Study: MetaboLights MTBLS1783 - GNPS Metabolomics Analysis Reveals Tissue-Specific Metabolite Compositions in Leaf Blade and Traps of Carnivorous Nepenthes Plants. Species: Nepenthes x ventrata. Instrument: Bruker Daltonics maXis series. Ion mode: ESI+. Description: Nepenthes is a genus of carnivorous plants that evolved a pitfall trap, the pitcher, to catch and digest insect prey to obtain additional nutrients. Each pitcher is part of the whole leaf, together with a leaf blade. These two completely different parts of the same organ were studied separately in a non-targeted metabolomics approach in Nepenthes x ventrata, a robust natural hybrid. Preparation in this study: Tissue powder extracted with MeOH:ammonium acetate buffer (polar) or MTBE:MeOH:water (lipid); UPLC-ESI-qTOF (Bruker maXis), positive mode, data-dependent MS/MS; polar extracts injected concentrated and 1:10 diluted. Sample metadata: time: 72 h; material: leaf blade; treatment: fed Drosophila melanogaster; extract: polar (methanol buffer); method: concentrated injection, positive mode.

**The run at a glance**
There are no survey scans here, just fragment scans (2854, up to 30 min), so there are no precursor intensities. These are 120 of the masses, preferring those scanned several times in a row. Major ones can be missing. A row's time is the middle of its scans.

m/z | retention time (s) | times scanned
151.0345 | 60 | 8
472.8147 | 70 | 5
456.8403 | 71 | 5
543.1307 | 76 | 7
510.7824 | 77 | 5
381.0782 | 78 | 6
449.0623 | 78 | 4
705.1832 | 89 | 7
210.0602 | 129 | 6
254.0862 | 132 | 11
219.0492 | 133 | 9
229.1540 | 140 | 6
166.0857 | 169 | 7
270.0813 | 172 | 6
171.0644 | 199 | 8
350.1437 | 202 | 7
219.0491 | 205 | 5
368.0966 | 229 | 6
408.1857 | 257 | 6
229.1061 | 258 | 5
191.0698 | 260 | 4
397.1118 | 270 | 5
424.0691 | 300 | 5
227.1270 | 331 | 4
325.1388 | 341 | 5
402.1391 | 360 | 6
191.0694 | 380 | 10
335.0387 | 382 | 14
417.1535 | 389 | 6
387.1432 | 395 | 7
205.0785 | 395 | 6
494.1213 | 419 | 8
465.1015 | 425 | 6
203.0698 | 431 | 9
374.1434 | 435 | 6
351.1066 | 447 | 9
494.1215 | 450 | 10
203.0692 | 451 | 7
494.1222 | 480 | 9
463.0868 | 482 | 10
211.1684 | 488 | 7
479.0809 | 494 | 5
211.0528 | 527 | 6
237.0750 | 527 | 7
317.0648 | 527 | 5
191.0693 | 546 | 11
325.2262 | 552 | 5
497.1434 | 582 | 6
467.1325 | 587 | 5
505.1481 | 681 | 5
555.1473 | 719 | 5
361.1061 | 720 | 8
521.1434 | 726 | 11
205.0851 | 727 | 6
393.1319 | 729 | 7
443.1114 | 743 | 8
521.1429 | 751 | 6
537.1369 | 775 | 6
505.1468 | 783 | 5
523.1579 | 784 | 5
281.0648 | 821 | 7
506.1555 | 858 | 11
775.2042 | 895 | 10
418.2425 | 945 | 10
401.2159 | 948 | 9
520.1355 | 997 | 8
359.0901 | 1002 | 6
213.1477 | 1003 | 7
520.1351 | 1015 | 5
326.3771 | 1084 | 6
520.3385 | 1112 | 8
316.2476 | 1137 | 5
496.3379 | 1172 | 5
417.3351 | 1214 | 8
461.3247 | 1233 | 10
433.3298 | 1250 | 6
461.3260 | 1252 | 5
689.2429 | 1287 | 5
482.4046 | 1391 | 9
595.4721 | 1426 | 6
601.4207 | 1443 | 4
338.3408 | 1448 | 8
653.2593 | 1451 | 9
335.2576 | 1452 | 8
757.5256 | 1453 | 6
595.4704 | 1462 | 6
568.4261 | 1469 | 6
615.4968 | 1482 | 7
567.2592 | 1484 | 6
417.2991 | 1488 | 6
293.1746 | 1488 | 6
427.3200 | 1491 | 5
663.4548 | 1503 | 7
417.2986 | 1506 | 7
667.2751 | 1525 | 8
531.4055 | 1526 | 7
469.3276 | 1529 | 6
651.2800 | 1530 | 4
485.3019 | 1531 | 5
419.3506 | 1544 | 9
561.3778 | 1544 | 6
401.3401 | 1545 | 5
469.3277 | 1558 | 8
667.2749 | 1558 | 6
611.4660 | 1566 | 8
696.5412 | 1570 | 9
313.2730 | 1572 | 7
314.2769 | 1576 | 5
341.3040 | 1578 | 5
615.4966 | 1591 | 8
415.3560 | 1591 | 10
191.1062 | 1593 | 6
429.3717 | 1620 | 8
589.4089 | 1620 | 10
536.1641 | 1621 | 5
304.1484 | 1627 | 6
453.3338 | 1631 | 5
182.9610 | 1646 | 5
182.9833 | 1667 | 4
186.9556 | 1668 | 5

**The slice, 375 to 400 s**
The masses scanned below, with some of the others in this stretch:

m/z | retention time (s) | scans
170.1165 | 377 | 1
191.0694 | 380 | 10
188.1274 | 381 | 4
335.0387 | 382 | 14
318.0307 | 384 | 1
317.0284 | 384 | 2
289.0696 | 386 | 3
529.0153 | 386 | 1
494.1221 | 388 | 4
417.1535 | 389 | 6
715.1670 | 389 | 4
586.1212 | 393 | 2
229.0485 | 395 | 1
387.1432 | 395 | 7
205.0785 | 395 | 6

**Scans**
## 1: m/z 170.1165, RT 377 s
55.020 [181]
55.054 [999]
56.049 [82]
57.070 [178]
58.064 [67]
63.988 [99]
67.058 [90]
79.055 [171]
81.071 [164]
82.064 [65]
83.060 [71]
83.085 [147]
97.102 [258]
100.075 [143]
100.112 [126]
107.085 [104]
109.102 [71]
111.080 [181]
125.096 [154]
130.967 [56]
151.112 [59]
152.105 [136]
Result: The ion is C9H16NO2+. Confidence 0.98.
Peak assignments: 55.054: C4H7+ (loss of C5H9NO2); 56.049: C3H6N+ (loss of C6H10O2); 57.070: C4H9+ (loss of C5H7NO2); 58.064: C3H8N+ (loss of C6H8O2); 79.055: C6H7+ (loss of C3H9NO2); 82.064: C5H8N+ (loss of C4H8O2); 83.085: C6H11+ (loss of C3H5NO2); 100.075: C5H10NO+ (loss of C4H6O); 100.112: C6H14N+ (loss of C3H2O2); 107.085: C8H11+ (loss of CH5NO2); 111.080: C7H11O+ (loss of C2H5NO); 125.096: C8H13O+ (loss of CH3NO)

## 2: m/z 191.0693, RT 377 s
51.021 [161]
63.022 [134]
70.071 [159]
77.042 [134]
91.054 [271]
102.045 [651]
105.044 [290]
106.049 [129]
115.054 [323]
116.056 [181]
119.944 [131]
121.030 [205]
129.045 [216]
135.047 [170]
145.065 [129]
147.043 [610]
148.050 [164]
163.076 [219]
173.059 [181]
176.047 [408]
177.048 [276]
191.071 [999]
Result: Tentative composition C11H11O3+.

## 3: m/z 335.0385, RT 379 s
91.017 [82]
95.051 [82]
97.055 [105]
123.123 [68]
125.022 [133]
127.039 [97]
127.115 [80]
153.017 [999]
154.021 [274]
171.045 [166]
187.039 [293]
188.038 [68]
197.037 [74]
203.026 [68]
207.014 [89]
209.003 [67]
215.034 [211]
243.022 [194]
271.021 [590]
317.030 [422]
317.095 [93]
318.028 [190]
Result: Likely formula C15H10O9 ([M+H]+, ion C15H11O9+). This scan alone may not settle the call. Confidence 0.73.
Peak assignments: 153.017: C7H5O4+ (loss of C8H6O5); 187.039: C11H7O3+ (loss of C4H4O6); 215.034: C12H7O4+ (loss of C3H4O5); 317.030: C15H9O8+ (loss of H2O)

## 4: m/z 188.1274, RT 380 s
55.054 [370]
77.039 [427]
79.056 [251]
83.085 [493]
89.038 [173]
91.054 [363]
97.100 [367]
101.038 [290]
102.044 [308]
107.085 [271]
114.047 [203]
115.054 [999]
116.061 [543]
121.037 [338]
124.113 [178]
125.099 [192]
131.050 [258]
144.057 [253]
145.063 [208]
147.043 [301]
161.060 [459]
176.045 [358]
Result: The ion is C9H18NO3+. Much of the strong signal is not assigned to this ion.

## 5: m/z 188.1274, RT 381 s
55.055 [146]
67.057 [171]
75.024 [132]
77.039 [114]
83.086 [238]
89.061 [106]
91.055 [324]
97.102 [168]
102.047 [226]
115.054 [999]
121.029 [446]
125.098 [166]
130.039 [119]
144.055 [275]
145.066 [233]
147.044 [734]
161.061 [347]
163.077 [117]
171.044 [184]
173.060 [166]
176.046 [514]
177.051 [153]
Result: Tentative composition C9H18NO3+. Much of the strong signal is not assigned to this ion.

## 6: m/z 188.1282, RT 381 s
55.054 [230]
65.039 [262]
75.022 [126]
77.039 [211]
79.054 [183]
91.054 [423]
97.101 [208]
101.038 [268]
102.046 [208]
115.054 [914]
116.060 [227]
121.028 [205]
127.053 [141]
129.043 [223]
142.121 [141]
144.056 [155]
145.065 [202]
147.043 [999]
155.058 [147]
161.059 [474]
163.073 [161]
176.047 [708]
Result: Tentative composition C9H18NO3+. Much of the strong signal is not assigned to this ion.

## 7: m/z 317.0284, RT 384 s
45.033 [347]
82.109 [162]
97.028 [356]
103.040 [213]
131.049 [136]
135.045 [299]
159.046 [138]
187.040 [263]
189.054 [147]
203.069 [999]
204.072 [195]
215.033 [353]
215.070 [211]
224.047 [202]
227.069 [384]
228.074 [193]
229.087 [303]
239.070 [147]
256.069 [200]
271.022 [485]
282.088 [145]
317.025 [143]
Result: Tentative composition C15H9O8+. Much of the strong signal is not assigned to this ion.

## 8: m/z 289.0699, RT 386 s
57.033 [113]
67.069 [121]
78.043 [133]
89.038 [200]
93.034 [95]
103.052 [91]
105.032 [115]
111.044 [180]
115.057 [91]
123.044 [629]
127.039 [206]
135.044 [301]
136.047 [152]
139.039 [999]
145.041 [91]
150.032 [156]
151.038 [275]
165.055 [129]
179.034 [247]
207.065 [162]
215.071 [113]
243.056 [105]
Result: Likely formula C15H12O6 ([M+H]+, ion C15H13O6+). Confidence 0.74.
Possible structures (probability): Oc1ccc2c(c1)OC1c3cc(O)c(O)cc3OC2C1O as [M+H]+ (0.04); Oc1ccc2c(c1)OC1c3c(O)cc(O)cc3OC2C1O as [M+H]+ (0.04); Epigallocatechin, Oc1cc(O)c2c(c1)OC(c1cc(O)c(O)c(O)c1)C(O)C2 as [M+H-H2O]+ (0.03); O=C1c2cc(O)cc(O)c2OCC1c1ccc(O)c(O)c1 as [M+H]+ (0.03); not listed (0.86)
Peak assignments: 57.033: C3H5O+; 89.038: C7H5+; 93.034: C6H5O+ (loss of C9H8O5); 111.044: C6H7O2+ (loss of C9H6O4); 123.044: C7H7O2+ (loss of C8H6O4); 127.039: C6H7O3+ (loss of C9H6O3); 135.044: C8H7O2+ (loss of C7H6O4); 139.039: C7H7O3+ (loss of C8H6O3); 150.032: C8H6O3+•; 151.038: C8H7O3+ (loss of C7H6O3); 179.034: C9H7O4+ (loss of C6H6O2); 207.065: C11H11O4+ (loss of C4H2O2)

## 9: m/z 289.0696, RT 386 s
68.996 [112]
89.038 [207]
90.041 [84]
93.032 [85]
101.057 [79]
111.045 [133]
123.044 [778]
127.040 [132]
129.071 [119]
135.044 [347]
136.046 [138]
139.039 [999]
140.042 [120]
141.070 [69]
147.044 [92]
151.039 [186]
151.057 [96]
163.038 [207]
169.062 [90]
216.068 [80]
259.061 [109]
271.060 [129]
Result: Likely formula C15H12O6 ([M+H]+, ion C15H13O6+). Confidence 0.94.
Possible structures for C15H12O6 [M+H]+ (probability): O=C1Cc2c(O)cc(O)cc2OC1c1ccc(O)c(O)c1 (0.13); 2-(3,4-dihydroxyphenyl)-4H-chromene-4,5,7-triol, Oc1cc(O)c2c(c1)OC(c1ccc(O)c(O)c1)=CC2O (0.06); 4-(5,7-dihydroxy-2H-chromen-3-yl)benzene-1,2,3-triol, Oc1cc(O)c2c(c1)OCC(c1ccc(O)c(O)c1O)=C2 (0.03); not listed (0.78)
Peak assignments: 89.038: C7H5+; 111.045: C6H7O2+ (loss of C9H6O4); 123.044: C7H7O2+ (loss of C8H6O4); 135.044: C8H7O2+ (loss of C7H6O4); 139.039: C7H7O3+ (loss of C8H6O3); 141.070: C11H9+ (loss of C4H4O6); 147.044: C9H7O2+ (loss of C6H6O4); 151.039: C8H7O3+ (loss of C7H6O3); 163.038: C9H7O3+ (loss of C6H6O3); 259.061: C14H11O5+ (loss of CH2O); 271.060: C15H11O5+ (loss of H2O)

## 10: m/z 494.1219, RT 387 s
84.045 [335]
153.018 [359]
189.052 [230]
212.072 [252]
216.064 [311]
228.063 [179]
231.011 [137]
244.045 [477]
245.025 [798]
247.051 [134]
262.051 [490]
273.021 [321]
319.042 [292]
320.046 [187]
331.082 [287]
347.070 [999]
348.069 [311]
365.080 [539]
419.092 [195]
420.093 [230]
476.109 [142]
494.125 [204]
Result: Likely formula C21H23N3O9S ([M+H]+, ion C21H24N3O9S+). Confidence 0.76. Class: Carboxylic acids and derivatives. This scan alone may not settle the call.
Possible structures for C21H23N3O9S [M+H]+ (probability): CC1=C(SCC(NC(=O)CCC(N)C(=O)O)C(=O)NCC(=O)O)C(=O)c2c(O)cccc2C1=O (0.36); not listed (0.64)
Peak assignments: 84.045: C4H6NO+; 153.018: C7H5O4+; 189.052: C9H7N3O2+•; 228.063: C5H14N3O5S+; 231.011: C12H7O3S+; 244.045: C9H10NO7+; 247.051: C9H13NO5S+•; 262.051: C13H12NO3S+; 273.021: C14H9O4S+; 319.042: C19H11O3S+; 320.046: C14H12N2O5S+•; 347.070: C16H15N2O5S+ (loss of C5H9NO4); 365.080: C16H17N2O6S+ (loss of C5H7NO3); 419.092: C19H19N2O7S+ (loss of C2H5NO2); 476.109: C21H22N3O8S+ (loss of H2O); 494.125: C21H24N3O9S+ precursor

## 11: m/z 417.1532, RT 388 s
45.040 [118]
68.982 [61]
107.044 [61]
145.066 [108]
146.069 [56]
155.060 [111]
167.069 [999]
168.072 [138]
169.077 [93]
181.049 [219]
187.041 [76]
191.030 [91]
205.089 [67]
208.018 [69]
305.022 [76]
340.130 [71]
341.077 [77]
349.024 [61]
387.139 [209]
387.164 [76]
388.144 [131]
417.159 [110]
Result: The ion is C22H25O8+. This scan alone may not settle the call.

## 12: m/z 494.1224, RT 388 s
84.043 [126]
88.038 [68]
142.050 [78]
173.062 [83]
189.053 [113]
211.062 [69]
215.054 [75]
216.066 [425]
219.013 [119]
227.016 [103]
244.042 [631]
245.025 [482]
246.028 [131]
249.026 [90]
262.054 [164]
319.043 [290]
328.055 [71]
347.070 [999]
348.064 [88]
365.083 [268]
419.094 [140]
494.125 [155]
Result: Likely formula C21H23N3O9S ([M+H]+, ion C21H24N3O9S+). Confidence 0.77. Class: Carboxylic acids and derivatives.
Possible structures for C21H23N3O9S [M+H]+ (probability): CC1=C(SCC(NC(=O)CCC(N)C(=O)O)C(=O)NCC(=O)O)C(=O)c2c(O)cccc2C1=O (0.50); not listed (0.50)
Peak assignments: 142.050: C6H8NO3+; 173.062: C8H13O2S+; 189.053: C11H9O3+; 211.062: C7H15O5S+; 215.054: C9H11O6+; 219.013: C7H7O8+; 227.016: C13H7O2S+; 249.026: C5H13O9S+; 262.054: C13H12NO3S+; 347.070: C16H15N2O5S+ (loss of C5H9NO4); 348.064: C15H14N3O5S+ (loss of C6H10O4); 419.094: C18H17N3O9+•; 494.125: C21H24N3O9S+ precursor

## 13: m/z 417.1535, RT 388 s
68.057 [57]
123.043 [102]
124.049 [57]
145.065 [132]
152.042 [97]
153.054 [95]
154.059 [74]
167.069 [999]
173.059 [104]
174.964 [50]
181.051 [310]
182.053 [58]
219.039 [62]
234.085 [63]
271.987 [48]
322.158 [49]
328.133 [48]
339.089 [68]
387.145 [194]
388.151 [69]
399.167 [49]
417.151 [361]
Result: Tentative composition C22H25O8+. Confidence 0.59.
Peak assignments: 123.043: C7H7O2+; 145.065: C10H9O+; 153.054: C8H9O3+; 167.069: C9H11O3+; 173.059: C11H9O2+; 387.145: C21H23O7+ (loss of CH2O); 417.151: C22H25O8+ precursor

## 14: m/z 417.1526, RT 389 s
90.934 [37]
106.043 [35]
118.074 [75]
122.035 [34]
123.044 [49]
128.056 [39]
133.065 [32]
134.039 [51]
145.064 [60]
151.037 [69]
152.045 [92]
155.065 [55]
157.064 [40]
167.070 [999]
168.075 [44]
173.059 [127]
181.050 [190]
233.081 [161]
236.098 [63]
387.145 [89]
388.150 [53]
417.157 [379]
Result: The ion is C22H25O8+. Confidence 0.99.
Possible structures for C22H26O9 [M+H-H2O]+ (probability): Ciwujiatone, COc1cc(C(=O)C2COC(c3cc(OC)c(O)c(OC)c3)C2CO)cc(OC)c1O (0.33); not listed (0.67)
Peak assignments: 123.044: C7H7O2+; 145.064: C10H9O+; 157.064: C11H9O+; 167.070: C9H11O3+; 173.059: C11H9O2+; 181.050: C9H9O4+; 233.081: C13H13O4+ (loss of C9H12O4); 387.145: C21H23O7+ (loss of CH2O); 417.157: C22H25O8+ precursor

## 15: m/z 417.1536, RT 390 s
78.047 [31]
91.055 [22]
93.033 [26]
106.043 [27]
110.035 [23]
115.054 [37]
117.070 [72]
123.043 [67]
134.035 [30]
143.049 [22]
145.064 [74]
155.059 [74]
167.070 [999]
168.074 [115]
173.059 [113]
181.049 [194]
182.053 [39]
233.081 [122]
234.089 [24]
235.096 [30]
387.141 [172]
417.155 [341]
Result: The ion is C22H25O8+. Confidence 0.99.
Possible structures for C22H26O9 [M+H-H2O]+ (probability): Ciwujiatone, COc1cc(C(=O)C2COC(c3cc(OC)c(O)c(OC)c3)C2CO)cc(OC)c1O (0.34); not listed (0.66)
Peak assignments: 117.070: C9H9+; 123.043: C7H7O2+; 145.064: C10H9O+; 167.070: C9H11O3+; 173.059: C11H9O2+; 181.049: C9H9O4+; 233.081: C13H13O4+ (loss of C9H12O4); 387.141: C21H23O7+ (loss of CH2O); 417.155: C22H25O8+ precursor

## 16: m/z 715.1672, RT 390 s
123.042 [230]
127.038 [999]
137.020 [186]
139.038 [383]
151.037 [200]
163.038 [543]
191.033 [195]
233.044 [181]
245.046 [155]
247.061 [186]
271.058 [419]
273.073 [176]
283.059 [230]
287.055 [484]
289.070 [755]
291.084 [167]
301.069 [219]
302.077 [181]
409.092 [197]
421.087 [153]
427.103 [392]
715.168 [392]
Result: Tentative composition C37H31O15+. Confidence 0.63.
Peak assignments: 127.038: C6H7O3+; 139.038: C7H7O3+; 191.033: C10H7O4+; 233.044: C12H9O5+; 271.058: C15H11O5+; 283.059: C16H11O5+; 287.055: C15H11O6+; 289.070: C15H13O6+; 291.084: C15H15O6+; 301.069: C16H13O6+; 302.077: C16H14O6+•; 409.092: C22H17O8+; 427.103: C22H19O9+; 715.168: C37H31O15+ precursor

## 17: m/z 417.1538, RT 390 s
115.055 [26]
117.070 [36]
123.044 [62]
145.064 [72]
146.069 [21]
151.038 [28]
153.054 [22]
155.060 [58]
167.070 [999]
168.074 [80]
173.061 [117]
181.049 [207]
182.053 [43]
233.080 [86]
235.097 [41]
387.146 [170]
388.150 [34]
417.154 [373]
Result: The ion is C22H25O8+. Confidence 0.99.
Possible structures for C22H26O9 [M+H-H2O]+ (probability): Ciwujiatone, COc1cc(C(=O)C2COC(c3cc(OC)c(O)c(OC)c3)C2CO)cc(OC)c1O (0.34); not listed (0.66)
Peak assignments: 123.044: C7H7O2+; 145.064: C10H9O+; 167.070: C9H11O3+; 181.049: C9H9O4+; 233.080: C13H13O4+ (loss of C9H12O4); 235.097: C13H15O4+ (loss of C9H10O4); 417.154: C22H25O8+ precursor

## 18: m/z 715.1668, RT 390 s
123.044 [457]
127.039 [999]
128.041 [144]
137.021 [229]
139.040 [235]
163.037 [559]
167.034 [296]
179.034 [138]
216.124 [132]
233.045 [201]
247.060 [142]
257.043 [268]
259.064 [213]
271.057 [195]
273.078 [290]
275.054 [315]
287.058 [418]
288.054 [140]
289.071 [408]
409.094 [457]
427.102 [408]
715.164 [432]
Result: Tentative composition C37H31O15+. Confidence 0.63.
Peak assignments: 123.044: C7H7O2+; 127.039: C6H7O3+; 167.034: C8H7O4+; 179.034: C9H7O4+; 233.045: C12H9O5+; 247.060: C13H11O5+; 257.043: C14H9O5+; 259.064: C7H15O10+; 275.054: C14H11O6+; 289.071: C15H13O6+; 427.102: C22H19O9+; 715.164: C37H31O15+ precursor

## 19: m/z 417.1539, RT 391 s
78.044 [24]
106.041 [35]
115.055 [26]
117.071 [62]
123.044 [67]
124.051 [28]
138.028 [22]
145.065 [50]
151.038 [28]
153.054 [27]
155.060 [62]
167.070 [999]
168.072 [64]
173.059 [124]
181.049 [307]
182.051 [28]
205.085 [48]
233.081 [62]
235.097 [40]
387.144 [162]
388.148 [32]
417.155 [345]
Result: The ion is C22H25O8+. Confidence 0.99.
Possible structures for C22H26O9 [M+H-H2O]+ (probability): Ciwujiatone, COc1cc(C(=O)C2COC(c3cc(OC)c(O)c(OC)c3)C2CO)cc(OC)c1O (0.34); not listed (0.66)
Peak assignments: 117.071: C9H9+; 123.044: C7H7O2+; 145.065: C10H9O+; 167.070: C9H11O3+; 173.059: C11H9O2+; 181.049: C9H9O4+; 205.085: C12H13O3+; 233.081: C13H13O4+ (loss of C9H12O4); 235.097: C13H15O4+ (loss of C9H10O4); 387.144: C21H23O7+ (loss of CH2O); 417.155: C22H25O8+ precursor

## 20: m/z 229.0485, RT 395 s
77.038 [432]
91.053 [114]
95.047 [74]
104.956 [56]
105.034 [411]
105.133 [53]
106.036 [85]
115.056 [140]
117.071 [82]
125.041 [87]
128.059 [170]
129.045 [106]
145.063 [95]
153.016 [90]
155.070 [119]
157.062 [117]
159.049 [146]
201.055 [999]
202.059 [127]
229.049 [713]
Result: The ion is C13H9O4+. Confidence 0.97.
Peak assignments: 77.038: C6H5+ (loss of C7H4O4); 105.034: C7H5O+ (loss of C6H4O3); 201.055: C12H9O3+ (loss of CO); 229.049: C13H9O4+ precursor

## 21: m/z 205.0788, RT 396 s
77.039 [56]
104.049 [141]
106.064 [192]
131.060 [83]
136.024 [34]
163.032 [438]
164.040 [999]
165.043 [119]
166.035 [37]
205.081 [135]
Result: Likely formula C11H12N2S ([M+H]+, ion C11H13N2S+). Confidence 0.98.
Possible structures for C11H12N2S [M+H]+ (probability): 6-methyl-2-prop-2-enylsulfanyl-1H-benzimidazole, C=CCSc1nc2ccc(C)cc2[nH]1 (0.38); 4-methyl-2-prop-2-enylsulfanyl-1H-benzimidazole, C=CCSc1nc2c(C)cccc2[nH]1 (0.04); not listed (0.58)
Peak assignments: 77.039: C6H5+ (loss of C5H8N2S); 104.049: C7H6N+ (loss of C4H7NS); 106.064: C7H8N+ (loss of C4H5NS); 131.060: C8H7N2+ (loss of C3H6S); 163.032: C8H7N2S+ (loss of C3H6); 164.040: C8H8N2S+•; 205.081: C11H13N2S+ precursor

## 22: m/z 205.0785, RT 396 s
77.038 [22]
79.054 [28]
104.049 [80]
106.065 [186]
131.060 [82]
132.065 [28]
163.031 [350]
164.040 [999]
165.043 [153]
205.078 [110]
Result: Likely formula C11H12N2S ([M+H]+, ion C11H13N2S+). Confidence 0.98.
Possible structures for C11H12N2S [M+H]+ (probability): 6-methyl-2-prop-2-enylsulfanyl-1H-benzimidazole, C=CCSc1nc2ccc(C)cc2[nH]1 (0.38); 4-methyl-2-prop-2-enylsulfanyl-1H-benzimidazole, C=CCSc1nc2c(C)cccc2[nH]1 (0.04); not listed (0.58)
Peak assignments: 104.049: C7H6N+ (loss of C4H7NS); 106.065: C7H8N+ (loss of C4H5NS); 131.060: C8H7N2+ (loss of C3H6S); 163.031: C8H7N2S+ (loss of C3H6); 164.040: C8H8N2S+•; 205.078: C11H13N2S+ precursor

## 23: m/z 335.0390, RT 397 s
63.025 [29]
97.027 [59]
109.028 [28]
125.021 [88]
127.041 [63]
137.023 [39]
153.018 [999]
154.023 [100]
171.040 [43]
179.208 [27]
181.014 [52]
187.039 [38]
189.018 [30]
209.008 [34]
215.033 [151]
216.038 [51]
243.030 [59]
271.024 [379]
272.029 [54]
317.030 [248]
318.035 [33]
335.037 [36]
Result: Likely formula C15H10O9 ([M+H]+, ion C15H11O9+). Confidence 0.97.
Peak assignments: 97.027: C5H5O2+; 153.018: C7H5O4+ (loss of C8H6O5); 181.014: C8H5O5+ (loss of C7H6O4); 215.033: C12H7O4+ (loss of C3H4O5); 243.030: C13H7O5+ (loss of C2H4O4); 317.030: C15H9O8+ (loss of H2O); 335.037: C15H11O9+ precursor

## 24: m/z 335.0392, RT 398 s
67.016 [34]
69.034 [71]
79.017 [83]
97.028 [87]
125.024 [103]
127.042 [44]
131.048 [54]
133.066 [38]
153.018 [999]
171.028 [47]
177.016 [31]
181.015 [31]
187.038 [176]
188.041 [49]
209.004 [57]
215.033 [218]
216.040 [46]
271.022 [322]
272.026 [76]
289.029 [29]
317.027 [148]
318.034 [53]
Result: Likely formula C15H10O9 ([M+H]+, ion C15H11O9+). Confidence 0.97.
Peak assignments: 69.034: C4H5O+; 79.017: C5H3O+; 97.028: C5H5O2+; 131.048: C9H7O+; 153.018: C7H5O4+ (loss of C8H6O5); 171.028: C7H7O5+ (loss of C8H4O4); 187.038: C11H7O3+ (loss of C4H4O6); 215.033: C12H7O4+ (loss of C3H4O5); 317.027: C15H9O8+ (loss of H2O)

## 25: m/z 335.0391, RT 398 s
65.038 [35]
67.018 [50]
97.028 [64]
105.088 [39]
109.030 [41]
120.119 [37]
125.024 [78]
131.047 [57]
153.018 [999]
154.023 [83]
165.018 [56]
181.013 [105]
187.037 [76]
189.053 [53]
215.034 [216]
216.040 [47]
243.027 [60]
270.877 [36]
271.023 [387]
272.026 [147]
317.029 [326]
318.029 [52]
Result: Likely formula C15H10O9 ([M+H]+, ion C15H11O9+). Confidence 0.97.
Peak assignments: 67.018: C4H3O+; 97.028: C5H5O2+; 125.024: C6H5O3+; 153.018: C7H5O4+ (loss of C8H6O5); 165.018: C8H5O4+ (loss of C7H6O5); 181.013: C8H5O5+ (loss of C7H6O4); 189.053: C11H9O3+ (loss of C4H2O6); 215.034: C12H7O4+ (loss of C3H4O5); 243.027: C13H7O5+ (loss of C2H4O4); 317.029: C15H9O8+ (loss of H2O)

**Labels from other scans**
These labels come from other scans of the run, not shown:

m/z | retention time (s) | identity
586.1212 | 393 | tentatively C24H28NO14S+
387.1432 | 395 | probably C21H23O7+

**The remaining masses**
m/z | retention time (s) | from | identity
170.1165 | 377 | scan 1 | C9H16NO2+
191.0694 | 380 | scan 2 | tentatively C11H11O3+
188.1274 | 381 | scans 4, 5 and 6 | probably C9H18NO3+ (the spectrum may be mixed)
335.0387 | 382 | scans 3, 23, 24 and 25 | probably C15H10O9 [M+H]+
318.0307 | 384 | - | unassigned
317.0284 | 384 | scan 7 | tentatively C15H9O8+ (the spectrum may be mixed)
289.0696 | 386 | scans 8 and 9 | probably C15H12O6 [M+H]+
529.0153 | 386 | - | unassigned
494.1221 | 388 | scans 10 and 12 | probably C21H23N3O9S [M+H]+
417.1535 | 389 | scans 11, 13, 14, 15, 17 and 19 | probably C22H25O8+
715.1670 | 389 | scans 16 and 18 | tentatively C37H31O15+
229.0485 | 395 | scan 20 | C13H9O4+
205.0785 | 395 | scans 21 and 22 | probably C11H12N2S [M+H]+